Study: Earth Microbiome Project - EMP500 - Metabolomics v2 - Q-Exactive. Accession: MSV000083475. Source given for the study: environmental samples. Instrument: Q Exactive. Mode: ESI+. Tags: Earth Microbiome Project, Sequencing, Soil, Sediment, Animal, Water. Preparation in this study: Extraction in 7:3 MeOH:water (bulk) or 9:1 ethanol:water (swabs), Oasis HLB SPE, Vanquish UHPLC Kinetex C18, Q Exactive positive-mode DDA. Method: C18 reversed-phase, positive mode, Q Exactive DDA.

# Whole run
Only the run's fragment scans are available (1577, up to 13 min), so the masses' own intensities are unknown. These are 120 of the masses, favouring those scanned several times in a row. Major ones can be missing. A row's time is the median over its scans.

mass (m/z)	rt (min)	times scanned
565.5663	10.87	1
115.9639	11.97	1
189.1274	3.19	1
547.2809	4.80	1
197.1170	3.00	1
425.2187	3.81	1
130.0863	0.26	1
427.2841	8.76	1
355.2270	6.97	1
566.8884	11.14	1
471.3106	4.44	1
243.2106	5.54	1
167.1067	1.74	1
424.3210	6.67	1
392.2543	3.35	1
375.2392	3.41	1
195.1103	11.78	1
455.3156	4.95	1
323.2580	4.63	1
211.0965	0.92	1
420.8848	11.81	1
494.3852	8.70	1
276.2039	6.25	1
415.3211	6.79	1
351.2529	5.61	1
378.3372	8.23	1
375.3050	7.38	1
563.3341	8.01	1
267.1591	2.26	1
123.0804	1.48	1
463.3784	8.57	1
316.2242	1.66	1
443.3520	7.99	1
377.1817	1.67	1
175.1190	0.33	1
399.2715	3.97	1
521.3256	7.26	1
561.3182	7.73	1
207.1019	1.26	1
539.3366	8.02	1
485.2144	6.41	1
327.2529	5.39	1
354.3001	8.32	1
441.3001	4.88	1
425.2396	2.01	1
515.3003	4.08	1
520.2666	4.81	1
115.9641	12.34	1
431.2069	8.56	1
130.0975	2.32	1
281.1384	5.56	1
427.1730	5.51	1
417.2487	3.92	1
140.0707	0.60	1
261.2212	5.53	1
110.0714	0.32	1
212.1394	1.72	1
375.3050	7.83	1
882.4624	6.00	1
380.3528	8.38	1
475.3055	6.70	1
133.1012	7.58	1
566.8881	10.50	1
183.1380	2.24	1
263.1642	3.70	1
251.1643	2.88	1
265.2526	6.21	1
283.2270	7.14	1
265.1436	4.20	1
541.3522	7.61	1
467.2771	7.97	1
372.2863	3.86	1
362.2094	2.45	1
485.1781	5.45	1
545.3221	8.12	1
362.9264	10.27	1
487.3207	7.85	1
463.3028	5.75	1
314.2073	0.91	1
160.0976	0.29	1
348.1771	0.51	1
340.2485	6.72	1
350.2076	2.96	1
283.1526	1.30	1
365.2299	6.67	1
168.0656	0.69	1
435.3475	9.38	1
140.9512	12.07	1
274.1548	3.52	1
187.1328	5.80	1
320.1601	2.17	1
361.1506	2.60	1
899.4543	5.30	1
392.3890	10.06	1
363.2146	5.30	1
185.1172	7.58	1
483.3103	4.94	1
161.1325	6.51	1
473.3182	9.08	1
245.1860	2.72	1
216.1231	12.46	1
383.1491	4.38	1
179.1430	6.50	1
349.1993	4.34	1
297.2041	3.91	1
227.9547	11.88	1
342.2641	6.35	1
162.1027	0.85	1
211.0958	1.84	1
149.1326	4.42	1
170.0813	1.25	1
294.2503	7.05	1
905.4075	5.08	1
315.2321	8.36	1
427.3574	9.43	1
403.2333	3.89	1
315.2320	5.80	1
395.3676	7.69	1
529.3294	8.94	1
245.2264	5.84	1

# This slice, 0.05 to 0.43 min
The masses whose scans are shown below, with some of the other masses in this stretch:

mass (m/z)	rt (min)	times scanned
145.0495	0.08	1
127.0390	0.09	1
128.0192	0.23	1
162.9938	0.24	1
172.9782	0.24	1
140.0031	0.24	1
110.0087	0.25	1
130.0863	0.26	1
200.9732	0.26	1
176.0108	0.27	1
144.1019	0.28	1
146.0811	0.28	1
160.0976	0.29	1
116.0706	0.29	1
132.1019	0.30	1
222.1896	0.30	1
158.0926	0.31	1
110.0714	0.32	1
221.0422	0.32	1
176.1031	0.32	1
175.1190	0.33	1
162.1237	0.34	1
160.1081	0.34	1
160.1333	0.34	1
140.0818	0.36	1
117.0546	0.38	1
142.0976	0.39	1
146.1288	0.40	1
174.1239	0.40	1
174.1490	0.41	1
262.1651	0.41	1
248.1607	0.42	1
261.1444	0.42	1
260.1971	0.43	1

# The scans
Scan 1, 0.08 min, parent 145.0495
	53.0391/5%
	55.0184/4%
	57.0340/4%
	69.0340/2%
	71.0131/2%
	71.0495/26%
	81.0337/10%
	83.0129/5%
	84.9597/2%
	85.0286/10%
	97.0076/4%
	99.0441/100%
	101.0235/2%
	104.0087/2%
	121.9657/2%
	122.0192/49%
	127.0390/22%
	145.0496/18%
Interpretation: Composition C6H9O4+; not identified further.
Fragment ions: 53.0391: C4H5+ (C2H4O4 lost) | 71.0495: C4H7O+ (C2H2O3 lost) | 81.0337: C5H5O+ (CH2O2 + H2O lost) | 83.0129: C4H3O2+ (C2H6O2 lost) | 85.0286: C4H5O2+ (C2H4O2 lost) | 99.0441: C5H7O2+ (CH2O2 lost) | 127.0390: C6H7O3+ (H2O lost) | 145.0496: C6H9O4+ (precursor)

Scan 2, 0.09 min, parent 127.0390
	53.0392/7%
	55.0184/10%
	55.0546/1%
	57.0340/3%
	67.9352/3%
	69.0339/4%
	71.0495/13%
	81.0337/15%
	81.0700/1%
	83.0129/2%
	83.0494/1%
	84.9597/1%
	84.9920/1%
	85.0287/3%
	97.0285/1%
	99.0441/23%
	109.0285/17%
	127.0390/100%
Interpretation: Composition C6H7O3+; not identified further. Class: Pyrans.
Fragment ions: 53.0392: C4H5+ (C2H2O3 lost) | 55.0184: C3H3O+ (C3H4O2 lost) | 55.0546: C4H7+ (C2O3 lost) | 57.0340: C3H5O+ (C3H2O2 lost) | 69.0339: C4H5O+ (C2H2O2 lost) | 71.0495: C4H7O+ (C2O2 lost) | 81.0337: C5H5O+ (CH2O2 lost) | 83.0129: C4H3O2+ (C2H4O lost) | 84.9920: C3HO3+ (C3H6 lost) | 85.0287: C4H5O2+ (C2H2O lost) | 97.0285: C5H5O2+ (CH2O lost) | 99.0441: C5H7O2+ (CO lost) | 109.0285: C6H5O2+ (H2O lost) | 127.0390: C6H7O3+ (precursor)

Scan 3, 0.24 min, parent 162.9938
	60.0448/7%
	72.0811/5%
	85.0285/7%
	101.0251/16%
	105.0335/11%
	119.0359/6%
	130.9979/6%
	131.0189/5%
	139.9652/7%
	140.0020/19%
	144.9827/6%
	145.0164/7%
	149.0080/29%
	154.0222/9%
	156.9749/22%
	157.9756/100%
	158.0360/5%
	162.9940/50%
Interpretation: Reads as metal adduct ion.

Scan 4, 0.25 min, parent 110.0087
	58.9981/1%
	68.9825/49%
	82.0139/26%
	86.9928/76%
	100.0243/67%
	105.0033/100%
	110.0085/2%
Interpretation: Likely magnesium adduct ion: MgC3H4NO2+.

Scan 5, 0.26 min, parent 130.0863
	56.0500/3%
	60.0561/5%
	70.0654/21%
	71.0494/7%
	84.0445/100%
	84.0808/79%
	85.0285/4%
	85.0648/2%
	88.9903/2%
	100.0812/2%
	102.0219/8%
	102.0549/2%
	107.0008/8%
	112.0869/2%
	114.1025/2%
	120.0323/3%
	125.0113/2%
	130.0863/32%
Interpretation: Tentatively Pipecolic acid, O=C(O)C1CCCCN1 (C6H11NO2, [M+H]+).
Structure candidates for C6H11NO2 [M+H]+, most likely first: Pipecolic acid, O=C(O)C1CCCCN1, p=68% | other, p=32%
Fragment ions: 70.0654: C4H8N+ (C2H4O2 lost) | 71.0494: C4H7O+ (C2H5NO lost) | 84.0445: C4H6NO+ (C2H6O lost) | 84.0808: C5H10N+ (CH2O2 lost) | 130.0863: C6H12NO2+ (precursor)

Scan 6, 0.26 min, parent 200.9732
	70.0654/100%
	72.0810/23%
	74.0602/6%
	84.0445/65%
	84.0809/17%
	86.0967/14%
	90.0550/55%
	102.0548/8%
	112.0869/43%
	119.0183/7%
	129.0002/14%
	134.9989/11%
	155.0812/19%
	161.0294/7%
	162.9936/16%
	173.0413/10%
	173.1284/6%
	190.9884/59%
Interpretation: Likely calcium adduct ion: CaC8H3NO3+. This scan alone may not settle the call.

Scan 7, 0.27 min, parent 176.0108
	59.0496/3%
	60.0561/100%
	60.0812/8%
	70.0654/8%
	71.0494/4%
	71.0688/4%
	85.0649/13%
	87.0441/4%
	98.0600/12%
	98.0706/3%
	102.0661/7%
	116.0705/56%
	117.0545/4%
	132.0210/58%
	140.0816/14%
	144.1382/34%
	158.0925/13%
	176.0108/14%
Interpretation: Ion formula probably C7H7KNO2+. Another ion of the same compound would help confirm this. Much of the strong signal is not assigned to this ion.

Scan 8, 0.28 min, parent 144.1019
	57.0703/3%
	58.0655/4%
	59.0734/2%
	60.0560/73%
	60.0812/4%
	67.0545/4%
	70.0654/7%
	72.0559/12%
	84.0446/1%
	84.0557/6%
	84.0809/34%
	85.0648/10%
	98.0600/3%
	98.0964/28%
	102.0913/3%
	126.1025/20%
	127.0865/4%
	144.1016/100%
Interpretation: Composition C7H14NO2+; not identified further.
Fragment ions: 58.0655: C3H8N+ (C4H6O2 lost) | 60.0812: C3H10N+ (C4H4O2 lost) | 67.0545: C5H7+ (C2H7NO2 lost) | 70.0654: C4H8N+ (C3H6O2 lost) | 84.0809: C5H10N+ (C2H4O2 lost) | 85.0648: C5H9O+ (C2H5NO lost) | 98.0964: C6H12N+ (CH2O2 lost) | 144.1016: C7H14NO2+ (precursor)

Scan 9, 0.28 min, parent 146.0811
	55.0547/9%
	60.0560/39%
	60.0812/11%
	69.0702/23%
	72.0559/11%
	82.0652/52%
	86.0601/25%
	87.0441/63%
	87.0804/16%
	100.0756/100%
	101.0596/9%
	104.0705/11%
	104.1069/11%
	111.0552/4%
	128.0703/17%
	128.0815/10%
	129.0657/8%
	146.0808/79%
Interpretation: Ion C6H12NO3+, likely [M+H]+ of C6H11NO3; structure open.
Structure candidates for C6H11NO3 [M+H]+, most likely first: O=C(O)C1CCC(O)CN1, p=10% | O=C(O)C1CC(O)CCN1, p=7% | other, p=83%
Fragment ions: 55.0547: C4H7+ (C2H5NO3 lost) | 60.0812: C3H10N+ (C3H2O3 lost) | 69.0702: C5H9+ (CH3NO3 lost) | 82.0652: C5H8N+ (CH2O2 + H2O lost) | 86.0601: C4H8NO+ (C2H4O2 lost) | 87.0441: C4H7O2+ (C2H5NO lost) | 87.0804: C5H11O+ (CHNO2 lost) | 100.0756: C5H10NO+ (CH2O2 lost) | 101.0596: C5H9O2+ (CH3NO lost) | 104.0705: C4H10NO2+ (C2H2O lost) | 128.0703: C6H10NO2+ (H2O lost) | 146.0808: C6H12NO3+ (precursor)

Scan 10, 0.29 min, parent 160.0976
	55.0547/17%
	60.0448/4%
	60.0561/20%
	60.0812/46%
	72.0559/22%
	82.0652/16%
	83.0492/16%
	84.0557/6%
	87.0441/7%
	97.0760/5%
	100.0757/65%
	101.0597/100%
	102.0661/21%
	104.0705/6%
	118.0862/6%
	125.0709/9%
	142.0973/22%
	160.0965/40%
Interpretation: Losses from the precursor: C2H4O2 to 100.0757. Small ions: 118.0862 C5H12NO2+, 104.0705 C4H10NO2+, 101.0597 C5H9O2+, 100.0757 C5H10NO+, 97.0760 C5H9N2+, 87.0441 C4H7O2+, 83.0492 C5H7O+, 82.0652 C5H8N+, 60.0812 C3H10N+, 55.0547 C4H7+.

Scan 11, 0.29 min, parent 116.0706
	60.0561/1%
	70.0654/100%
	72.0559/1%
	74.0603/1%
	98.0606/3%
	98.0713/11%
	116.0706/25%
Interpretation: Composition C5H10NO2+; not identified further. Class: Carboxylic acids and derivatives. Possibly formed in the source.
Fragment ions: 70.0654: C4H8N+ (CH2O2 lost) | 116.0706: C5H10NO2+ (precursor)

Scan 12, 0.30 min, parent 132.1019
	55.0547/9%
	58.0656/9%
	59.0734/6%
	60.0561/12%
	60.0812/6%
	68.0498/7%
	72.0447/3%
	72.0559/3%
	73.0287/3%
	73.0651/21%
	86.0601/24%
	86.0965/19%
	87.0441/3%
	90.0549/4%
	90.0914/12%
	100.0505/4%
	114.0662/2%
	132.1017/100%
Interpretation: Ion C6H14NO2+, likely [M+H]+ of C6H13NO2; structure open.
Structure candidates for C6H13NO2 [M+H]+, most likely first: Leucine, CC(C)CC(N)C(=O)O, p=23% | other, p=77%
Fragment ions: 55.0547: C4H7+ (C2H7NO2 lost) | 58.0656: C3H8N+ (C3H6O2 lost) | 60.0812: C3H10N+ (C3H4O2 lost) | 68.0498: C4H6N+ | 72.0447: C3H6NO+ (C3H8O lost) | 73.0287: C3H5O2+ (C3H9N lost) | 73.0651: C4H9O+ (C2H5NO lost) | 86.0601: C4H8NO+ (C2H6O lost) | 86.0965: C5H12N+ (CH2O2 lost) | 87.0441: C4H7O2+ (C2H7N lost) | 90.0549: C3H8NO2+ (C3H6 lost) | 90.0914: C4H12NO+ (C2H2O lost) | 132.1017: C6H14NO2+ (precursor)

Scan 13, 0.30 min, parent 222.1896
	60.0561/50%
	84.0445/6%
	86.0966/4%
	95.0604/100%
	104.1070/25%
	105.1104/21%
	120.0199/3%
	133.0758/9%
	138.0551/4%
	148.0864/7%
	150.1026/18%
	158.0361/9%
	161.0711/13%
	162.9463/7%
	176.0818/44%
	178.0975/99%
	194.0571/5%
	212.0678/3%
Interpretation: Small ions: 104.1070 C5H14NO+.

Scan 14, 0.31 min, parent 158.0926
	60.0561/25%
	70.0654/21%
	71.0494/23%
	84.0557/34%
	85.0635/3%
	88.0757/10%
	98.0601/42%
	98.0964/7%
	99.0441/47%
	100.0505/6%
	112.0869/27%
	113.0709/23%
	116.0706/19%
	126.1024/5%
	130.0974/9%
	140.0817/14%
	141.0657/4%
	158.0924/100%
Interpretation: Composition C6H12N3O2+; not identified further.
Fragment ions: 70.0654: C4H8N+ (C2H4N2O2 lost) | 71.0494: C4H7O+ (C2H5N3O lost) | 84.0557: C3H6N3+ (C3H6O2 lost) | 88.0757: C4H10NO+ (C2H2N2O lost) | 98.0601: C5H8NO+ (CH4N2O lost) | 99.0441: C5H7O2+ (CH5N3 lost) | 100.0505: C3H6N3O+ (C3H6O lost) | 112.0869: C5H10N3+ (CH2O2 lost) | 113.0709: C5H9N2O+ (CH3NO lost) | 116.0706: C5H10NO2+ (CH2N2 lost) | 130.0974: C5H12N3O+ (CO lost) | 140.0817: C6H10N3O+ (H2O lost) | 141.0657: C6H9N2O2+ (NH3 lost) | 158.0924: C6H12N3O2+ (precursor)

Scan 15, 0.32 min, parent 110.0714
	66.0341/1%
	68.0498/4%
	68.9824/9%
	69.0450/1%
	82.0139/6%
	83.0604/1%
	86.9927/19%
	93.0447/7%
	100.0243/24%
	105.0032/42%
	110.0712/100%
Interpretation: Ion C5H8N3+, likely [M+H]+ of C5H7N3; structure open.

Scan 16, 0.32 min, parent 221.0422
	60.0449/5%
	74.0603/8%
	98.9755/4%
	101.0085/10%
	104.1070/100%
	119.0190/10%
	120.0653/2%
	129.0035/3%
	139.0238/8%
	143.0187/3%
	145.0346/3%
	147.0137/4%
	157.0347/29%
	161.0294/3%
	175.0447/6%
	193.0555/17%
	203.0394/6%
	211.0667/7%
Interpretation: Small ions: 74.0603 C3H8NO+.

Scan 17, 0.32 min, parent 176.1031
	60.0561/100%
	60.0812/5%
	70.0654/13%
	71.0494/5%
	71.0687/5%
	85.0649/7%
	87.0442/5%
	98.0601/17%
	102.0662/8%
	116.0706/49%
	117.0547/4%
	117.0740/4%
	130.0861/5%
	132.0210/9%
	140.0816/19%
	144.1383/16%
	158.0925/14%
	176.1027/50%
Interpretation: Ion C6H14N3O3+, likely [M+H]+ of C6H13N3O3; structure open.
Fragment ions: 60.0812: C3H10N+ | 70.0654: C4H8N+ | 71.0494: C4H7O+ | 85.0649: C5H9O+ (CH5N3O2 lost) | 87.0442: C4H7O2+ (C2H7N3O lost) | 98.0601: C5H8NO+ (CH6N2O2 lost) | 102.0662: C3H8N3O+ (C3H6O2 lost) | 116.0706: C5H10NO2+ (CH4N2O lost) | 117.0547: C5H9O3+ (CH5N3 lost) | 140.0816: C6H10N3O+ (2 H2O lost) | 158.0925: C6H12N3O2+ (H2O lost) | 176.1027: C6H14N3O3+ (precursor)

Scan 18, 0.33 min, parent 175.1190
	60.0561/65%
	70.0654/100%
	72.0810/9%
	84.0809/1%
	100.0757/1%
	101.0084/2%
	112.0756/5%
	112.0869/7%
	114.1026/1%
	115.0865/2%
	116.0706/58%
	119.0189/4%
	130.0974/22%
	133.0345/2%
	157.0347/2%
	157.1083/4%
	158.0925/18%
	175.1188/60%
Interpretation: C6H14N4O2, seen as [M+H]+. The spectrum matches Arginine, O=C(O)C(N)CCCNC(=N)N (MSI level 2). A positional isomer or stereoisomer could give the same spectrum. Class: Carboxylic acids and derivatives.
Fragment ions: 70.0654: C4H8N+ | 72.0810: C4H10N+ | 112.0869: C5H10N3+ (CH5NO2 lost) | 114.1026: C5H12N3+ (CH3NO2 lost) | 115.0865: C5H11N2O+ (CH4N2O lost) | 116.0706: C5H10NO2+ (piece *CCCC(N)C(=O)O) | 130.0974: C5H12N3O+ (CH3NO lost) | 157.1083: C6H13N4O+ (H2O lost) | 158.0925: C6H12N3O2+ (NH3 lost) | 175.1188: C6H15N4O2+ (precursor)

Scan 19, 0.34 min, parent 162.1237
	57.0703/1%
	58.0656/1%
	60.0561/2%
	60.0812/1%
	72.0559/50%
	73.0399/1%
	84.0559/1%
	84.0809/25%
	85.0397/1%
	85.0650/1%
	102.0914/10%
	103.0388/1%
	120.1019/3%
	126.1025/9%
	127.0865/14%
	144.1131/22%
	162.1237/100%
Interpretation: Ion C6H16N3O2+, likely [M+H]+ of C6H15N3O2; structure open.
Fragment ions: 84.0809: C5H10N+ (CH6N2O2 lost) | 102.0914: C5H12NO+ (CH4N2O lost) | 120.1019: C5H14NO2+ (CH2N2 lost) | 126.1025: C6H12N3+ (2 H2O lost) | 127.0865: C6H11N2O+ (H2O + NH3 lost) | 144.1131: C6H14N3O+ (H2O lost) | 162.1237: C6H16N3O2+ (precursor)

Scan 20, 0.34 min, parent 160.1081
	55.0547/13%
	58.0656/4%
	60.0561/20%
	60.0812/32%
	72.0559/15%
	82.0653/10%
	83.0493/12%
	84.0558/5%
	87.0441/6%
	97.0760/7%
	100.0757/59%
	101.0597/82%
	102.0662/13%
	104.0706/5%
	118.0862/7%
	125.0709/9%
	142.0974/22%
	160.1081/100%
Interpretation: Ion C6H14N3O2+, likely [M+H]+ of C6H13N3O2; structure open.
Structure candidates for C6H13N3O2 [M+H]+, most likely first: delta-guanidinovaleric acid, N=C(N)NCCCCC(=O)O, p=20% | other, p=80%
Fragment ions: 55.0547: C4H7+ | 58.0656: C3H8N+ | 60.0812: C3H10N+ | 82.0653: C5H8N+ (CH6N2O2 lost) | 83.0493: C5H7O+ (CH7N3O lost) | 84.0558: C3H6N3+ (C3H8O2 lost) | 87.0441: C4H7O2+ (C2H7N3 lost) | 97.0760: C5H9N2+ (CH5NO2 lost) | 100.0757: C5H10NO+ (CH4N2O lost) | 101.0597: C5H9O2+ (CH5N3 lost) | 102.0662: C3H8N3O+ (C3H6O lost) | 104.0706: C4H10NO2+ (C2H4N2 lost) | 118.0862: C5H12NO2+ (CH2N2 lost) | 125.0709: C6H9N2O+ (H2O + NH3 lost) | 142.0974: C6H12N3O+ (H2O lost) | 160.1081: C6H14N3O2+ (precursor)

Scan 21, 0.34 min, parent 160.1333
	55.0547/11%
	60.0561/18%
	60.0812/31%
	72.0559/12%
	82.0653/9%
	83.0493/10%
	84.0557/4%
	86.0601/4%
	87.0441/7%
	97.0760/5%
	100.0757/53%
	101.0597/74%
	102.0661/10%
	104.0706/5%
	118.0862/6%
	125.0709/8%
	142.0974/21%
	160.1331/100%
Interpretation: Composition C8H18NO2+; not identified further. Class: Carboxylic acids and derivatives.
Fragment ions: 55.0547: C4H7+ | 60.0812: C3H10N+ | 82.0653: C5H8N+ | 83.0493: C5H7O+ | 86.0601: C4H8NO+ (C4H10O lost) | 87.0441: C4H7O2+ (C4H11N lost) | 100.0757: C5H10NO+ (C3H8O lost) | 101.0597: C5H9O2+ (C3H9N lost) | 104.0706: C4H10NO2+ (C4H8 lost) | 118.0862: C5H12NO2+ (C3H6 lost) | 160.1331: C8H18NO2+ (precursor)

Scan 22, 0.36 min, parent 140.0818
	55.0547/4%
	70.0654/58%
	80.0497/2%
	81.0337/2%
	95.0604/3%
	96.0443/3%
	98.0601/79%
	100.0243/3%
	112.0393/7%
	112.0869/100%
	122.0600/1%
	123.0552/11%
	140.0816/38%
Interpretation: Comes out with scan 17, and together they fit one molecule, C6H13N3O3, as [M+H]+ there and [M+H-2H2O]+ here. So this ion is probably C6H10N3O+.
Fragment ions: 70.0654: C4H8N+ (C2H2N2O lost) | 98.0601: C5H8NO+ (CH2N2 lost) | 112.0869: C5H10N3+ (CO lost) | 123.0552: C6H7N2O+ (NH3 lost) | 140.0816: C6H10N3O+ (precursor)

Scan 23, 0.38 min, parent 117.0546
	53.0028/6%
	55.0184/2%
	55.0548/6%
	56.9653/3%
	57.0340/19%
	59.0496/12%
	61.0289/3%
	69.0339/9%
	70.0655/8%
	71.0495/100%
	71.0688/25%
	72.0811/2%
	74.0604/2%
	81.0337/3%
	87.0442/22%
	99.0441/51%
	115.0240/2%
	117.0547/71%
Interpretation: Ion C5H9O3+, likely [M+H]+ of C5H8O3; structure open. This scan alone may not settle the call.
Structure candidates for C5H8O3 [M+H]+, most likely first: 2-(hydroxymethyl)-2,3-dihydrofuran-3-ol, OCC1OC=CC1O, p=8% | 3,7-dioxabicyclo[4.1.0]heptan-5-ol, OC1COCC2OC12, p=3% | other, p=89%
Fragment ions: 53.0028: C3HO+ | 55.0548: C4H7+ (CH2O3 lost) | 57.0340: C3H5O+ (C2H4O2 lost) | 59.0496: C3H7O+ (C2H2O2 lost) | 69.0339: C4H5O+ (CH4O2 lost) | 71.0495: C4H7O+ (CH2O2 lost) | 87.0442: C4H7O2+ (CH2O lost) | 99.0441: C5H7O2+ (H2O lost) | 117.0547: C5H9O3+ (precursor)

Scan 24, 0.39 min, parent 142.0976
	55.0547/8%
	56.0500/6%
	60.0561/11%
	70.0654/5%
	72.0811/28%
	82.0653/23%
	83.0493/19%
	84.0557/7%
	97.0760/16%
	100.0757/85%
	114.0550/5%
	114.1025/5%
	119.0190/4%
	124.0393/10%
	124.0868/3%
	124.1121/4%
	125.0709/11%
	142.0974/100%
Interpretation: Appears at about the same time as scan 20, and together they fit one molecule, C6H13N3O2, as [M+H]+ there and [M+H-H2O]+ here. That would make the ion C6H12N3O+.
Fragment ions: 55.0547: C4H7+ (C2H5N3O lost) | 56.0500: C3H6N+ (C3H6N2O lost) | 70.0654: C4H8N+ (C2H4N2O lost) | 72.0811: C4H10N+ (C2H2N2O lost) | 82.0653: C5H8N+ (CH4N2O lost) | 83.0493: C5H7O+ (CH5N3 lost) | 84.0557: C3H6N3+ (C3H6O lost) | 97.0760: C5H9N2+ (CH3NO lost) | 100.0757: C5H10NO+ (CH2N2 lost) | 114.1025: C5H12N3+ (CO lost) | 125.0709: C6H9N2O+ (NH3 lost) | 142.0974: C6H12N3O+ (precursor)

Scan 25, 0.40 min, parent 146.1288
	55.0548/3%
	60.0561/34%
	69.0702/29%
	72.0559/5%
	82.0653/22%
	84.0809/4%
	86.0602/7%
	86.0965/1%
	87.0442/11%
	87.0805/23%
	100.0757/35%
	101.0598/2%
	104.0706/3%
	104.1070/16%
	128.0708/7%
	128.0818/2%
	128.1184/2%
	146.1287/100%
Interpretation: Ion C6H16N3O+, likely [M+H]+ of C6H15N3O; structure open.
Fragment ions: 55.0548: C4H7+ (C2H9N3O lost) | 69.0702: C5H9+ (CH7N3O lost) | 82.0653: C5H8N+ | 84.0809: C5H10N+ (CH6N2O lost) | 86.0602: C4H8NO+ (C2H8N2 lost) | 86.0965: C5H12N+ (CH4N2O lost) | 87.0805: C5H11O+ (CH5N3 lost) | 100.0757: C5H10NO+ (CH6N2 lost) | 104.1070: C5H14NO+ (CH2N2 lost) | 128.1184: C6H14N3+ (H2O lost) | 146.1287: C6H16N3O+ (precursor)

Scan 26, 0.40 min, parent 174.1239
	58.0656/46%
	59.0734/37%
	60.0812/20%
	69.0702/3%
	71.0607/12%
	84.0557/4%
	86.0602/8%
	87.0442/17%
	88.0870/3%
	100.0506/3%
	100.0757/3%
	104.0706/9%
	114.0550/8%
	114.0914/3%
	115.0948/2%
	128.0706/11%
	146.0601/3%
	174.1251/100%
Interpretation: Ion C7H16N3O2+, likely [M+H]+ of C7H15N3O2; structure open. Class: Carboxylic acids and derivatives.
Fragment ions: 58.0656: C3H8N+ | 60.0812: C3H10N+ | 69.0702: C5H9+ | 71.0607: C3H7N2+ | 84.0557: C3H6N3+ (C4H10O2 lost) | 86.0602: C4H8NO+ (C3H8N2O lost) | 87.0442: C4H7O2+ (C3H9N3 lost) | 88.0870: C3H10N3+ (C4H6O2 lost) | 100.0506: C3H6N3O+ (C4H10O lost) | 100.0757: C5H10NO+ (C2H6N2O lost) | 104.0706: C4H10NO2+ (C3H6N2 lost) | 114.0550: C5H8NO2+ (C2H8N2 lost) | 114.0914: C6H12NO+ (CH4N2O lost) | 128.0706: C6H10NO2+ (CH6N2 lost) | 174.1251: C7H16N3O2+ (precursor)

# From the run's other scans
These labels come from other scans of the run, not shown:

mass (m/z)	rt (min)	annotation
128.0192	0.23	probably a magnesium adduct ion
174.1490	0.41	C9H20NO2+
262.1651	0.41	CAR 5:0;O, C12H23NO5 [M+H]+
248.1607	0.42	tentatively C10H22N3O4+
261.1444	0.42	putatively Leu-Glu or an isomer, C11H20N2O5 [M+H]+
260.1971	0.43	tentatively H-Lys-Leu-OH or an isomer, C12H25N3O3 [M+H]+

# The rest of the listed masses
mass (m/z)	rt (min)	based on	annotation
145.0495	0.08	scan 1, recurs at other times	C6H9O4+ (perhaps background, or a peak's tail)
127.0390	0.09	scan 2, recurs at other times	C6H7O3+ (perhaps background, or a peak's tail)
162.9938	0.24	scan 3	probably a metal adduct ion
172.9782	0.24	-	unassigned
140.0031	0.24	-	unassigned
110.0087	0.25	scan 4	probably a magnesium adduct ion
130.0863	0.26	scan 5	tentatively Pipecolic acid, C6H11NO2 [M+H]+
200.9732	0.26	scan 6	probably a calcium adduct ion
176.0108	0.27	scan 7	tentatively C7H7KNO2+ (the spectrum may be mixed)
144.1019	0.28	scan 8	C7H14NO2+
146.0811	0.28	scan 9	probably C6H11NO3 [M+H]+
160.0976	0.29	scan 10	unassigned
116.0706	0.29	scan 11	C5H10NO2+
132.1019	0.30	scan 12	probably C6H13NO2 [M+H]+
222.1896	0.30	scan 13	unassigned
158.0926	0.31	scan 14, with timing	probably [M+H-NH3]+ of the molecule that gives 175.1190 (putatively Arginine)
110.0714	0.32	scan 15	probably C5H7N3 [M+H]+
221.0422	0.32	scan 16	unassigned
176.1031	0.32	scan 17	probably C6H13N3O3 [M+H]+
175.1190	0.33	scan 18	putatively Arginine, C6H14N4O2 [M+H]+
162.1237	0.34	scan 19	probably C6H15N3O2 [M+H]+
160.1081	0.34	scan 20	probably C6H13N3O2 [M+H]+
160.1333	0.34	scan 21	C8H18NO2+
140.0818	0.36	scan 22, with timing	probably [M+H-2H2O]+ of the molecule that gives 176.1031 (C6H13N3O3)
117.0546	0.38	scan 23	probably C5H8O3 [M+H]+
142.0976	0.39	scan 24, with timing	probably [M+H-H2O]+ of the molecule that gives 160.1081 (C6H13N3O2)
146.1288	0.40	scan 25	probably C6H15N3O [M+H]+
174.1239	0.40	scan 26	probably C7H15N3O2 [M+H]+

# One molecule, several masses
- At 0.32 min, 2 masses probably come from one molecule, C6H13N3O3: 176.1031 [M+H]+ and 140.0818 [M+H-2H2O]+.
- At 0.33 min, 2 masses probably come from one molecule, putatively Arginine (C6H14N4O2): 175.1190 [M+H]+ and 158.0926 [M+H-NH3]+.
- At 0.34 min, 2 masses probably come from one molecule, C6H13N3O2: 160.1081 [M+H]+ and 142.0976 [M+H-H2O]+.